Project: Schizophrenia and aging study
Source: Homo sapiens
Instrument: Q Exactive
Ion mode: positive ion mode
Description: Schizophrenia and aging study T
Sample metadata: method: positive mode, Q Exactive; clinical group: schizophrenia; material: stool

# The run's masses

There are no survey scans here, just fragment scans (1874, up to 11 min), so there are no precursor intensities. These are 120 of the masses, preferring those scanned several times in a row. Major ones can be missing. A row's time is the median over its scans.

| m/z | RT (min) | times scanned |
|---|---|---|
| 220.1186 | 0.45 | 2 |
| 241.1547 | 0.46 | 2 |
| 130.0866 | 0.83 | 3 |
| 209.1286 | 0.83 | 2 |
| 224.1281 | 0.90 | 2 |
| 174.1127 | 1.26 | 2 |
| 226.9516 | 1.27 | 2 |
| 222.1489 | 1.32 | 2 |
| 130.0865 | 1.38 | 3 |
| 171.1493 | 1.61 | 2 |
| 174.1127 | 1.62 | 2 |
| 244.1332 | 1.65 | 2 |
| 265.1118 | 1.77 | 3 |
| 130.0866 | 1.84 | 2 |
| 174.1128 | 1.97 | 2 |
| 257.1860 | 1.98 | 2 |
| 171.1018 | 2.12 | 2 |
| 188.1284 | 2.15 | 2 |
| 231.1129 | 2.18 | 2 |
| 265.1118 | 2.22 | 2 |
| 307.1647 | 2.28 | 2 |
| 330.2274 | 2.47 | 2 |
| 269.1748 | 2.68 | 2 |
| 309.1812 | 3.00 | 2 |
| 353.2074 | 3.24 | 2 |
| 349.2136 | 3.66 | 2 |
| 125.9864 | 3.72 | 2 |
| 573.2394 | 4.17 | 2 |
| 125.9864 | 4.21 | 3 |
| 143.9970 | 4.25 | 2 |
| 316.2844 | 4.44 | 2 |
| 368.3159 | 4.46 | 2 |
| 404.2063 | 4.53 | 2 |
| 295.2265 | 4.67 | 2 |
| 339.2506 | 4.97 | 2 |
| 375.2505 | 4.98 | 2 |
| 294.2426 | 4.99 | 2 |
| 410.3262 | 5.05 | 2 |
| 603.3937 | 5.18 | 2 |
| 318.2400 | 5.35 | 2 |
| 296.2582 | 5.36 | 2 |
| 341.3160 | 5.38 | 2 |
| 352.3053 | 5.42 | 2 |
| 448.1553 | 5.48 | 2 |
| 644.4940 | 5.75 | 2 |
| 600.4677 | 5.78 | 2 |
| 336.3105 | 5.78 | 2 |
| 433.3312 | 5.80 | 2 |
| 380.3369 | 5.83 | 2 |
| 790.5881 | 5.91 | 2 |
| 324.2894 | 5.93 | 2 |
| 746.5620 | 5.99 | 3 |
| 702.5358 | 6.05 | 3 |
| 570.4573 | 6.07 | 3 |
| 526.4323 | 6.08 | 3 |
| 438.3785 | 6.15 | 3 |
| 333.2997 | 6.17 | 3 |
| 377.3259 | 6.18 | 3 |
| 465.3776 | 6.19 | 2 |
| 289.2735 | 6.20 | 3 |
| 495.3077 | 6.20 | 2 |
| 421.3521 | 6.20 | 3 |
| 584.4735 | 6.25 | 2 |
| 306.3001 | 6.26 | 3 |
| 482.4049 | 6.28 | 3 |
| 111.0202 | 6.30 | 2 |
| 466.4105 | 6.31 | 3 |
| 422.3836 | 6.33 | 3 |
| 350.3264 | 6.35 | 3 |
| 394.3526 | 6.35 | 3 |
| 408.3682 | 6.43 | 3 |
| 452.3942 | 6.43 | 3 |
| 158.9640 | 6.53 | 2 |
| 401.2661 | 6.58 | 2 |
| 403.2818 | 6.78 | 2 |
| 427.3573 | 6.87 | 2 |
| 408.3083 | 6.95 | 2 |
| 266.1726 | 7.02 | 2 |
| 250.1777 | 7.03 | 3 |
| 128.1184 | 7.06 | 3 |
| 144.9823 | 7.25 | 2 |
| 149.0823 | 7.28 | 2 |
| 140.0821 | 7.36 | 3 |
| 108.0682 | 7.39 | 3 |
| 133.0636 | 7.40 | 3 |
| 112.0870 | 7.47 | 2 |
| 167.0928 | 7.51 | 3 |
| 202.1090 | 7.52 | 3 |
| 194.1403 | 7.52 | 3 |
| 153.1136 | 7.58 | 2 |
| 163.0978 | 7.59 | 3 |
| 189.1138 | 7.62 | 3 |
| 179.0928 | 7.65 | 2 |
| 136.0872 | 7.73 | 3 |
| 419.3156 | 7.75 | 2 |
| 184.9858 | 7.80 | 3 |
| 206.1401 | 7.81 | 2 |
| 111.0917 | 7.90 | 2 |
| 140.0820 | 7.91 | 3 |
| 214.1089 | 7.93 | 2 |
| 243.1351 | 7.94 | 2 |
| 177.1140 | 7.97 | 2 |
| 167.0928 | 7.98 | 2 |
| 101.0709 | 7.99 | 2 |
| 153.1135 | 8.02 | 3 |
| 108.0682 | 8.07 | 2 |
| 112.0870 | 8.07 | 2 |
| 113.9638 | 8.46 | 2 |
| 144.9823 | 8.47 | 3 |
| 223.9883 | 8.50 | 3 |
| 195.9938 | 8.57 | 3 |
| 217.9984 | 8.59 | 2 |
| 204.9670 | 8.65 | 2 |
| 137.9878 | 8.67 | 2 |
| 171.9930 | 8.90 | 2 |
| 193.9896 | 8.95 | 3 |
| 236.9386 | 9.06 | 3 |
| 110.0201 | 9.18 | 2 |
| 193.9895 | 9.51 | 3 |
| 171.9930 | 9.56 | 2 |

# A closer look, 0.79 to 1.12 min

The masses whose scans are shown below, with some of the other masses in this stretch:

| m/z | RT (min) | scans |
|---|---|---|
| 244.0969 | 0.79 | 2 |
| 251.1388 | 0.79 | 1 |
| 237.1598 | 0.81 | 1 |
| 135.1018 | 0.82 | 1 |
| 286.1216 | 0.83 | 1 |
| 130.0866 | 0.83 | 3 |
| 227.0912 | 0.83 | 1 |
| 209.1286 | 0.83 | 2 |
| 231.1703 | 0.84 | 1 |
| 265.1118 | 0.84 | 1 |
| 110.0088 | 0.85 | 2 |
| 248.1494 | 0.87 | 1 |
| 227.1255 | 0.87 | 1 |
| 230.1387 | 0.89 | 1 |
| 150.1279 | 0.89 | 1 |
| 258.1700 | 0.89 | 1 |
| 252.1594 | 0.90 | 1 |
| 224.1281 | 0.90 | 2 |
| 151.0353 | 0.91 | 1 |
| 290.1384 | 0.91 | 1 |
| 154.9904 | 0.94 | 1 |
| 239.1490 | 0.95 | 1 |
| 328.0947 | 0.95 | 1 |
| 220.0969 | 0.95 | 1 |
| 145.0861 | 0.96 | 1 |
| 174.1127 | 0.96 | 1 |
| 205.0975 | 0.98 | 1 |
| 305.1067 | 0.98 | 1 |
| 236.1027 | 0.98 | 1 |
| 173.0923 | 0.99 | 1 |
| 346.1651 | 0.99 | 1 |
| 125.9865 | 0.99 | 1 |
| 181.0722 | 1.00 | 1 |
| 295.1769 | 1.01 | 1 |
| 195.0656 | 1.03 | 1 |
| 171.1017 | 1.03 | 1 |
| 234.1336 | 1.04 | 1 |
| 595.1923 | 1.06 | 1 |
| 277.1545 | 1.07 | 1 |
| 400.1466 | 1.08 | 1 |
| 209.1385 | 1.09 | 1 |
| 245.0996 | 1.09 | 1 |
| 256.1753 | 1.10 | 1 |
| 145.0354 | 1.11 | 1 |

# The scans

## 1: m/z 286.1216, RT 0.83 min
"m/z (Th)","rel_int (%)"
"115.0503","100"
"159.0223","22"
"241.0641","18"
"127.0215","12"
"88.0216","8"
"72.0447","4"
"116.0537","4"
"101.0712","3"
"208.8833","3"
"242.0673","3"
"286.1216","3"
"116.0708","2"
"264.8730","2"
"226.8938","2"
Best ion formula, uncertain: C12H20N3O3S+.
Peak formulas, by exact mass: m/z 72.0447 C3H6NO+; m/z 88.0216 C3H6NS+; m/z 115.0503 C4H7N2O2+; m/z 127.0215 C6H7OS+; m/z 159.0223 C5H7N2O2S+; m/z 241.0641 C10H13N2O3S+; m/z 286.1216 C12H20N3O3S+ (precursor)

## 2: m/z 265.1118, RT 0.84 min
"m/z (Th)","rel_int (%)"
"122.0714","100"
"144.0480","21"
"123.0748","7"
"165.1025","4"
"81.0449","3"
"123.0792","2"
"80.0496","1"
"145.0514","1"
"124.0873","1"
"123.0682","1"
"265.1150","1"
Composition C12H17N4OS+; not identified further. Class: Diazines.
Peak formulas, by exact mass: m/z 122.0714 C6H8N3+; m/z 144.0480 C6H10NOS+; m/z 265.1150 C12H17N4OS+ (precursor)

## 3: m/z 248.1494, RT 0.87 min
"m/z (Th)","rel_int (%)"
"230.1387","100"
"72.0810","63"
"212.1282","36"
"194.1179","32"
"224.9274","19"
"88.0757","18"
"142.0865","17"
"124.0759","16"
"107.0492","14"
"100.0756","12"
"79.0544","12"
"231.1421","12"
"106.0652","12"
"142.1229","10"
Ion C11H22NO5+, likely [M+H]+ of C11H21NO5; structure open.
Peak formulas, by exact mass: m/z 72.0810 C4H10N+; m/z 79.0544 C6H7+; m/z 88.0757 C4H10NO+; m/z 100.0756 C5H10NO+; m/z 106.0652 C7H8N+; m/z 107.0492 C7H7O+; m/z 124.0759 C7H10NO+; m/z 142.0865 C7H12NO2+; m/z 142.1229 C8H16NO+; m/z 194.1179 C11H16NO2+; m/z 212.1282 C11H18NO3+; m/z 230.1387 C11H20NO4+

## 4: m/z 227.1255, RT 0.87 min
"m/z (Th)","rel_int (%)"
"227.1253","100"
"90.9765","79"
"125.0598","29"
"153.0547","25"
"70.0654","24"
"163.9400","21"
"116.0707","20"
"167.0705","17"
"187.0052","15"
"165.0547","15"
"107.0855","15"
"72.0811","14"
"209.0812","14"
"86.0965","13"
Low-mass fragments fit 167.0705 C9H11O3+, 153.0547 C8H9O3+, 86.0965 C5H12N+, 72.0811 C4H10N+, 70.0654 C4H8N+. Often a marker: 86.0965 (leucine or isoleucine immonium), 70.0654 (proline immonium); isomers are possible. Formula: undetermined. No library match.

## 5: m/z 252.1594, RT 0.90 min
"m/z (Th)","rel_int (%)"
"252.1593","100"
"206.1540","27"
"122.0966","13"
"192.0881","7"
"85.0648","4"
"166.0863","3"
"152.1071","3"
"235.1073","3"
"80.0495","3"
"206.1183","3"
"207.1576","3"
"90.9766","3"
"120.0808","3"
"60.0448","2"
Composition C14H22NO3+; not identified further.
Peak formulas, by exact mass: m/z 60.0448 C2H6NO+; m/z 80.0495 C5H6N+; m/z 85.0648 C5H9O+; m/z 120.0808 C8H10N+; m/z 122.0966 C8H12N+; m/z 152.1071 C9H14NO+; m/z 166.0863 C9H12NO2+; m/z 206.1183 C12H16NO2+; m/z 206.1540 C13H20NO+; m/z 252.1593 C14H22NO3+ (precursor)

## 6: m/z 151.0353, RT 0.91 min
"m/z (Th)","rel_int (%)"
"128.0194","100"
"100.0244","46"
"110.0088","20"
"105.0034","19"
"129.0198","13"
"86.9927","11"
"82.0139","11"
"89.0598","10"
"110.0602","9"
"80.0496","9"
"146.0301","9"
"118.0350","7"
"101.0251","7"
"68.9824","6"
Reads as magnesium adduct ion (MgC5H7N2O2+).

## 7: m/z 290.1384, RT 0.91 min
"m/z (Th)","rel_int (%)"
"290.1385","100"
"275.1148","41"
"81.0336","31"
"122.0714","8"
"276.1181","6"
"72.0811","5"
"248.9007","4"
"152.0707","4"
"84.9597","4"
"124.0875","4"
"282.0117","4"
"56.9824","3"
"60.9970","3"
Ion C16H20NO4+, likely [M+H]+ of C16H19NO4; structure open. This scan alone may not settle the call.
Possible structures for C16H19NO4 [M+H]+ (probability): COc1cc(C(C)=O)ccc1OCCNCc1ccco1: 11%; none of these: 89%
Peak formulas, by exact mass: m/z 72.0811 C4H10N+; m/z 81.0336 C5H5O+; m/z 152.0707 C8H10NO2+; m/z 275.1148 C15H17NO4+•; m/z 290.1385 C16H20NO4+ (precursor)

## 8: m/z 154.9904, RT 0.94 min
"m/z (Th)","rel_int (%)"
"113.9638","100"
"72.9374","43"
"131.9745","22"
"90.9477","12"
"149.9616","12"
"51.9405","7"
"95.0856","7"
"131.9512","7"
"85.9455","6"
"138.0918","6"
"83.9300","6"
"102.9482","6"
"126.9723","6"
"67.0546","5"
Likely inorganic or metal-containing ion.

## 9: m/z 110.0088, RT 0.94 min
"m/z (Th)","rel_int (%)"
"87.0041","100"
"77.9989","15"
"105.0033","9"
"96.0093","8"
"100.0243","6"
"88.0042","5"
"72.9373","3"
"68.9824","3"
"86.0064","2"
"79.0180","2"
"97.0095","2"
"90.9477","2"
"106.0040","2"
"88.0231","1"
Reads as magnesium adduct ion (MgC3H4NO2+).

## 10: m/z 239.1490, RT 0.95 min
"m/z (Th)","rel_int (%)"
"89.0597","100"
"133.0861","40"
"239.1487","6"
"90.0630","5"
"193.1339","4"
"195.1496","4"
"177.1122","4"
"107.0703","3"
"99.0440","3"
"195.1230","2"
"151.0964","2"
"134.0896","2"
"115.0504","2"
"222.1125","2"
[M+H]+ of C10H22O6, probably pentaethylene glycol, OCCOCCOCCOCCOCCO. Class: Organooxygen compounds.
Possible structures for C10H22O6 [M+H]+ (probability): pentaethylene glycol, OCCOCCOCCOCCOCCO: 83%; none of these: 17%
Peak formulas, by exact mass: m/z 89.0597 C4H9O2+ (piece *CCOCCO); m/z 133.0861 C6H13O3+ (piece *CCOCCOCCO); m/z 239.1487 C10H23O6+ (precursor)

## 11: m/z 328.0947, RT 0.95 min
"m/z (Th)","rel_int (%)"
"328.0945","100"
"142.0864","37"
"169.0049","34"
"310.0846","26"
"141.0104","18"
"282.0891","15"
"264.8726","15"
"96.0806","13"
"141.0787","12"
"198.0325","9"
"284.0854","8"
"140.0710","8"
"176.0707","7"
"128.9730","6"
Comes out with scan 7, and the two masses fit one molecule, C16H19NO4, as [M+H]+ there and [M+K]+ here. From this scan alone: Ion C15H19ClNO5+, likely [M+H]+ of C15H18ClNO5; structure open. Class: Carboxylic acids and derivatives.
Peak formulas, by exact mass: m/z 96.0806 C6H10N+; m/z 128.9730 C5H2ClO2+; m/z 140.0710 C7H10NO2+; m/z 141.0104 C7H6ClO+; m/z 142.0864 C7H12NO2+; m/z 169.0049 C8H6ClO2+; m/z 176.0707 C10H10NO2+; m/z 198.0325 C9H9ClNO2+; m/z 282.0891 C14H17ClNO3+; m/z 310.0846 C15H17ClNO4+; m/z 328.0945 C15H19ClNO5+ (precursor)

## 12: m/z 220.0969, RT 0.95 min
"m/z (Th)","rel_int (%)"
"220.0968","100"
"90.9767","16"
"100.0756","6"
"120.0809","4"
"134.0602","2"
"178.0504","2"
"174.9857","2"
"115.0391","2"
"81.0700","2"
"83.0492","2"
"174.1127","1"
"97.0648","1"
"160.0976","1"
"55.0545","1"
Composition C12H14NO3+; not identified further. This scan alone may not settle the call.
Peak formulas, by exact mass: m/z 55.0545 C4H7+; m/z 81.0700 C6H9+; m/z 83.0492 C5H7O+; m/z 97.0648 C6H9O+; m/z 100.0756 C5H10NO+; m/z 115.0391 C5H7O3+; m/z 120.0809 C8H10N+; m/z 134.0602 C8H8NO+; m/z 178.0504 C9H8NO3+; m/z 220.0968 C12H14NO3+ (precursor)

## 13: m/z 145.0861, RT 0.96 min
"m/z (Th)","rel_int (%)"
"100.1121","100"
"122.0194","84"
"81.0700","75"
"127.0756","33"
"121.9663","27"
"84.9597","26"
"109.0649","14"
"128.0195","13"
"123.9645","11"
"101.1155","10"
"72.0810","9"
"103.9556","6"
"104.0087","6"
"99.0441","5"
Ion C7H13O3+, likely [M+H]+ of C7H12O3; structure open. Some main peaks are unassigned, so the spectrum may be mixed.

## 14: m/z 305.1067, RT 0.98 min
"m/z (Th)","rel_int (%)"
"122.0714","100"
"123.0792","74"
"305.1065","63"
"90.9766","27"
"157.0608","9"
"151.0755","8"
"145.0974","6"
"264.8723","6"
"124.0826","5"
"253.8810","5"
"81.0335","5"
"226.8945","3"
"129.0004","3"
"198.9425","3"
Composition C14H17N4O2S+; not identified further. Class: Diazines.
Possible structures for C14H17N4O2S [M]+ (probability): Cc1ncc(C[n+]2csc(CCOC=C=O)c2C)c(N)n1 (in silico): 9%; CC(=O)Nc1nc(C)ncc1C[n+]1csc(CC=O)c1C (in silico): 9%; none of these: 82%
Peak formulas, by exact mass: m/z 81.0335 C5H5O+; m/z 122.0714 C6H8N3+; m/z 123.0792 C6H9N3+•; m/z 145.0974 C6H13N2O2+; m/z 151.0755 C9H11O2+; m/z 305.1065 C14H17N4O2S+ (precursor)

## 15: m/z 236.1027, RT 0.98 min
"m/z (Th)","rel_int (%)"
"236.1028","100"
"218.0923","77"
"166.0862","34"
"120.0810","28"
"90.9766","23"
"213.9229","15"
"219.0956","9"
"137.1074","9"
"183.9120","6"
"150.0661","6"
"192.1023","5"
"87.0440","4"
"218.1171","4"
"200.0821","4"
Best ion formula, uncertain: C11H14N3O3+.
Peak formulas, by exact mass: m/z 87.0440 C4H7O2+; m/z 120.0810 C8H10N+; m/z 137.1074 C8H13N2+; m/z 150.0661 C7H8N3O+; m/z 166.0862 C9H12NO2+; m/z 200.0821 C11H10N3O+; m/z 218.0923 C11H12N3O2+; m/z 236.1028 C11H14N3O3+ (precursor)

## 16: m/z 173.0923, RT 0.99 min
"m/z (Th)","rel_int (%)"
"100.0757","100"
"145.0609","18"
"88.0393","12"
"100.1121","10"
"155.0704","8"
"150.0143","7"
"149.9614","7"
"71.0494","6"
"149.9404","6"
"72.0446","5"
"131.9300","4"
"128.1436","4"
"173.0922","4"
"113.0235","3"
Precursor loses C2H4 to 145.0609. Low-mass fragments fit 145.0609 C5H9N2O3+, 100.0757 C5H10NO+, 88.0393 C3H6NO2+, 71.0494 C4H7O+. Ranked ion formulas (unconfirmed): C7H13N2O3+, score 0.20. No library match.

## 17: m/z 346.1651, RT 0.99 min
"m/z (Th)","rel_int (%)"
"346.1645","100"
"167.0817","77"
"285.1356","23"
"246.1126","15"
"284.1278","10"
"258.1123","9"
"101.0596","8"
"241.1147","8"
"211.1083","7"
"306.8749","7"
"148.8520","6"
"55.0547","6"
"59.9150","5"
Low-mass fragments fit 167.0817 C8H11N2O2+, 101.0596 C5H9O2+, 55.0547 C4H7+. Formula: undetermined. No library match.

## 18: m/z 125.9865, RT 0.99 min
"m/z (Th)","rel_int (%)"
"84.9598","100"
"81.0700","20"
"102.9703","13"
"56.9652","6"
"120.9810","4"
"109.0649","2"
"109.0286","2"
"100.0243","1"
Reads as calcium adduct ion (CaC3H4NO2+).

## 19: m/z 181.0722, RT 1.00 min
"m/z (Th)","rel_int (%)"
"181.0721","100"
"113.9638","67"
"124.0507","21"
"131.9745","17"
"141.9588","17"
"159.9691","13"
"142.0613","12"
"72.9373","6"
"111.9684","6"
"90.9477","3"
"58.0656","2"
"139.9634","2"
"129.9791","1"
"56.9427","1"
Composition C7H9N4O2+; not identified further.

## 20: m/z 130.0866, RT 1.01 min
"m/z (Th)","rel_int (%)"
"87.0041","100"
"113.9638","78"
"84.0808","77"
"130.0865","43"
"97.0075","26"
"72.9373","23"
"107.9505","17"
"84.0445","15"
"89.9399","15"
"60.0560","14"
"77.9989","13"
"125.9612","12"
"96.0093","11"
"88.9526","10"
Ion C6H12NO2+, likely [M+H]+ of C6H11NO2; structure open. Some main peaks are unassigned, so the spectrum may be mixed.

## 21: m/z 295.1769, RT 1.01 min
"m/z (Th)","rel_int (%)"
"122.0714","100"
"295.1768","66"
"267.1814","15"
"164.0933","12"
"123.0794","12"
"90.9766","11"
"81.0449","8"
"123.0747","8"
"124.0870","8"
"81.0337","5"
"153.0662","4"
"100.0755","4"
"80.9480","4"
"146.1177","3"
Precursor loses CO to 267.1814. Low-mass fragments fit 124.0870 C6H10N3+, 122.0714 C6H8N3+, 81.0449 C4H5N2+, 81.0337 C5H5O+. Formula: undetermined. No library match.

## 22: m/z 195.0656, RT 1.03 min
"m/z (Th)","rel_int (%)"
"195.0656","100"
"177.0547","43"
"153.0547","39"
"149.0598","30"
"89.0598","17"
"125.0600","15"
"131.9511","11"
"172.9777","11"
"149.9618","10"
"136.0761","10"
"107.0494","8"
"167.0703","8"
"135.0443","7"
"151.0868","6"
Ion C10H11O4+, likely [M+H]+ of C10H10O4; structure open.
Peak formulas, by exact mass: m/z 107.0494 C7H7O+; m/z 125.0600 C7H9O2+; m/z 135.0443 C8H7O2+; m/z 149.0598 C9H9O2+; m/z 153.0547 C8H9O3+; m/z 167.0703 C9H11O3+; m/z 177.0547 C10H9O3+; m/z 195.0656 C10H11O4+ (precursor)

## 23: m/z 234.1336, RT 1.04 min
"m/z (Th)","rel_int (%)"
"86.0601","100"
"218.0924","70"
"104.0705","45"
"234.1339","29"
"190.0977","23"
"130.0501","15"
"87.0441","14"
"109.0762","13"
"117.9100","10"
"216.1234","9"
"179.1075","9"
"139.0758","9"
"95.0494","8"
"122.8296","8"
[M+H]+ of C10H19NO5; a weak lead is Hopantenic acid, CC(C)(CO)C(O)C(=O)NCCCC(=O)O or something close to it. Class: Carboxylic acids and derivatives.
Possible structures for C10H19NO5 [M+H]+ (probability): Hopantenic acid, CC(C)(CO)C(O)C(=O)NCCCC(=O)O: 39%; none of these: 61%
Peak formulas, by exact mass: m/z 86.0601 C4H8NO+; m/z 87.0441 C4H7O2+; m/z 95.0494 C6H7O+; m/z 104.0705 C4H10NO2+; m/z 130.0501 C5H8NO3+; m/z 139.0758 C8H11O2+; m/z 216.1234 C10H18NO4+; m/z 234.1339 C10H20NO5+ (precursor)

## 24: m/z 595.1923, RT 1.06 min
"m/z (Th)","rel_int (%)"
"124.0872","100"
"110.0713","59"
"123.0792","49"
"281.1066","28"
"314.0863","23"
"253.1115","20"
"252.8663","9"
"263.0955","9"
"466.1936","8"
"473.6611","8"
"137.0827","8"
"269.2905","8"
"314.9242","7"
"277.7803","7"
Low-mass fragments fit 137.0827 C6H9N4+, 124.0872 C6H10N3+, 110.0713 C5H8N3+. Often a marker: 110.0713 (histidine immonium); isomers are possible. Formula: undetermined. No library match.

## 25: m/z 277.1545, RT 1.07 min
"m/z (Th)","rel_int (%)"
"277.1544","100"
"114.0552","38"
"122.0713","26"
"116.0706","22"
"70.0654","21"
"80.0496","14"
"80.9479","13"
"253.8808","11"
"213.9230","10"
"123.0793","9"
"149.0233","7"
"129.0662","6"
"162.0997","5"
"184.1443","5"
Best ion formula, uncertain: C15H21N2O3+.
Peak formulas, by exact mass: m/z 70.0654 C4H8N+; m/z 80.0496 C5H6N+; m/z 114.0552 C5H8NO2+; m/z 116.0706 C5H10NO2+; m/z 129.0662 C5H9N2O2+; m/z 149.0233 C8H5O3+; m/z 277.1544 C15H21N2O3+ (precursor)

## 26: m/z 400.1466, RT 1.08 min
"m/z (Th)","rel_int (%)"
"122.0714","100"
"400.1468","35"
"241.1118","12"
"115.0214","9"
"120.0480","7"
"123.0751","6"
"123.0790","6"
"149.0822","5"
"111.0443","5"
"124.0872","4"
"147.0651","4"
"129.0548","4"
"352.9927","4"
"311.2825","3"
Low-mass fragments fit 149.0822 C7H9N4+, 122.0714 C6H8N3+. Formula: undetermined. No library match.

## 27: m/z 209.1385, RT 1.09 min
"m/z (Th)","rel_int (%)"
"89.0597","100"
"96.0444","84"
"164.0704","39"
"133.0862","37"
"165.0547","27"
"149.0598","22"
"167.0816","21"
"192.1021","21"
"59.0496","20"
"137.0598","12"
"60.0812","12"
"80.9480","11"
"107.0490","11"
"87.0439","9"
Low-mass fragments fit 133.0862 C6H13O3+, 96.0444 C5H6NO+, 89.0597 C4H9O2+, 60.0812 C3H10N+, 59.0496 C3H7O+. Often a marker: 133.0862 (polyethylene glycol unit), 89.0597 (polyethylene glycol unit); isomers are possible. Formula: undetermined. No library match.

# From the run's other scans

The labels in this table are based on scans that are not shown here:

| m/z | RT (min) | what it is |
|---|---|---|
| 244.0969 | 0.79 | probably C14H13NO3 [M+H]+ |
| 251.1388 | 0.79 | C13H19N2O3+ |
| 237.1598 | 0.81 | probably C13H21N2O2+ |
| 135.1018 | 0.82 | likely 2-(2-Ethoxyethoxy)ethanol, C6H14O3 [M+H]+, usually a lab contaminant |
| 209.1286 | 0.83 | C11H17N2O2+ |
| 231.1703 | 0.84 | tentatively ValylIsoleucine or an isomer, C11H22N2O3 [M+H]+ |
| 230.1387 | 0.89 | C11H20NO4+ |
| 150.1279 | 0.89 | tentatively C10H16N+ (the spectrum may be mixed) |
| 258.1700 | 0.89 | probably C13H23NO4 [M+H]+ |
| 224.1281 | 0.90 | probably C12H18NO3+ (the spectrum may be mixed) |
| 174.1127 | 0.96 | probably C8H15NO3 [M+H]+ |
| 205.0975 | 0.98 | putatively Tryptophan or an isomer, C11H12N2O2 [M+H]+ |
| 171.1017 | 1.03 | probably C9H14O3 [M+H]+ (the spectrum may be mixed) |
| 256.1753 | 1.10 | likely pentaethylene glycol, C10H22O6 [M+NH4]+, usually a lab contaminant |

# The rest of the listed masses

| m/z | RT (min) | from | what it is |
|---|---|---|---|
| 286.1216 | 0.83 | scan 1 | tentatively C12H20N3O3S+ |
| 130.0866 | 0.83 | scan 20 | probably C6H11NO2 [M+H]+ (the spectrum may be mixed) |
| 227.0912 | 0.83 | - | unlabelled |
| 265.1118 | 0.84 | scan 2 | C12H17N4OS+ |
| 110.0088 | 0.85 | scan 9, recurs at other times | probably a magnesium adduct ion (perhaps background, or a peak's tail) |
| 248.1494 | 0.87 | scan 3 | probably C11H21NO5 [M+H]+ |
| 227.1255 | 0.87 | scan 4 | unlabelled |
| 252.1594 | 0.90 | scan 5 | C14H22NO3+ |
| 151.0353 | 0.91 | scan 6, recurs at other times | probably a magnesium adduct ion (perhaps background, or a peak's tail) |
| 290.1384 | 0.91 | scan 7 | probably C16H19NO4 [M+H]+ |
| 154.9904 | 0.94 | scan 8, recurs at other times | probably an inorganic or metal-containing ion (perhaps background, or a peak's tail) |
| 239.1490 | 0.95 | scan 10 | likely pentaethylene glycol, C10H22O6 [M+H]+, usually a lab contaminant |
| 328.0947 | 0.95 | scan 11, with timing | probably C15H18ClNO5 [M+H]+, though it may just be [M+K]+ of the molecule that gives 290.1384 (C16H19NO4) |
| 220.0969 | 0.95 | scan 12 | probably C12H14NO3+ |
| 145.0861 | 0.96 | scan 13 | probably C7H12O3 [M+H]+ (the spectrum may be mixed) |
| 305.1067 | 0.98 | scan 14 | C14H17N4O2S+ |
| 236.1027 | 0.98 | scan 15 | tentatively C11H14N3O3+ |
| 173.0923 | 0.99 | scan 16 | unlabelled |
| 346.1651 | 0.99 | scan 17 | unlabelled |
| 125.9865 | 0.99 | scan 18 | probably a calcium adduct ion |
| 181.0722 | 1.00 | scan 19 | probably C7H9N4O2+ |
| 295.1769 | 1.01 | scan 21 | unlabelled |
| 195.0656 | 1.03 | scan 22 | probably C10H10O4 [M+H]+ |
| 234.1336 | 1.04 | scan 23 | tentatively Hopantenic acid or an isomer, C10H19NO5 [M+H]+ |
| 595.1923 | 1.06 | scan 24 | unlabelled |
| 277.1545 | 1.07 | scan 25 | tentatively C15H21N2O3+ |
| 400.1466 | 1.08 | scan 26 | unlabelled |
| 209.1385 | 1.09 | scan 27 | unlabelled |
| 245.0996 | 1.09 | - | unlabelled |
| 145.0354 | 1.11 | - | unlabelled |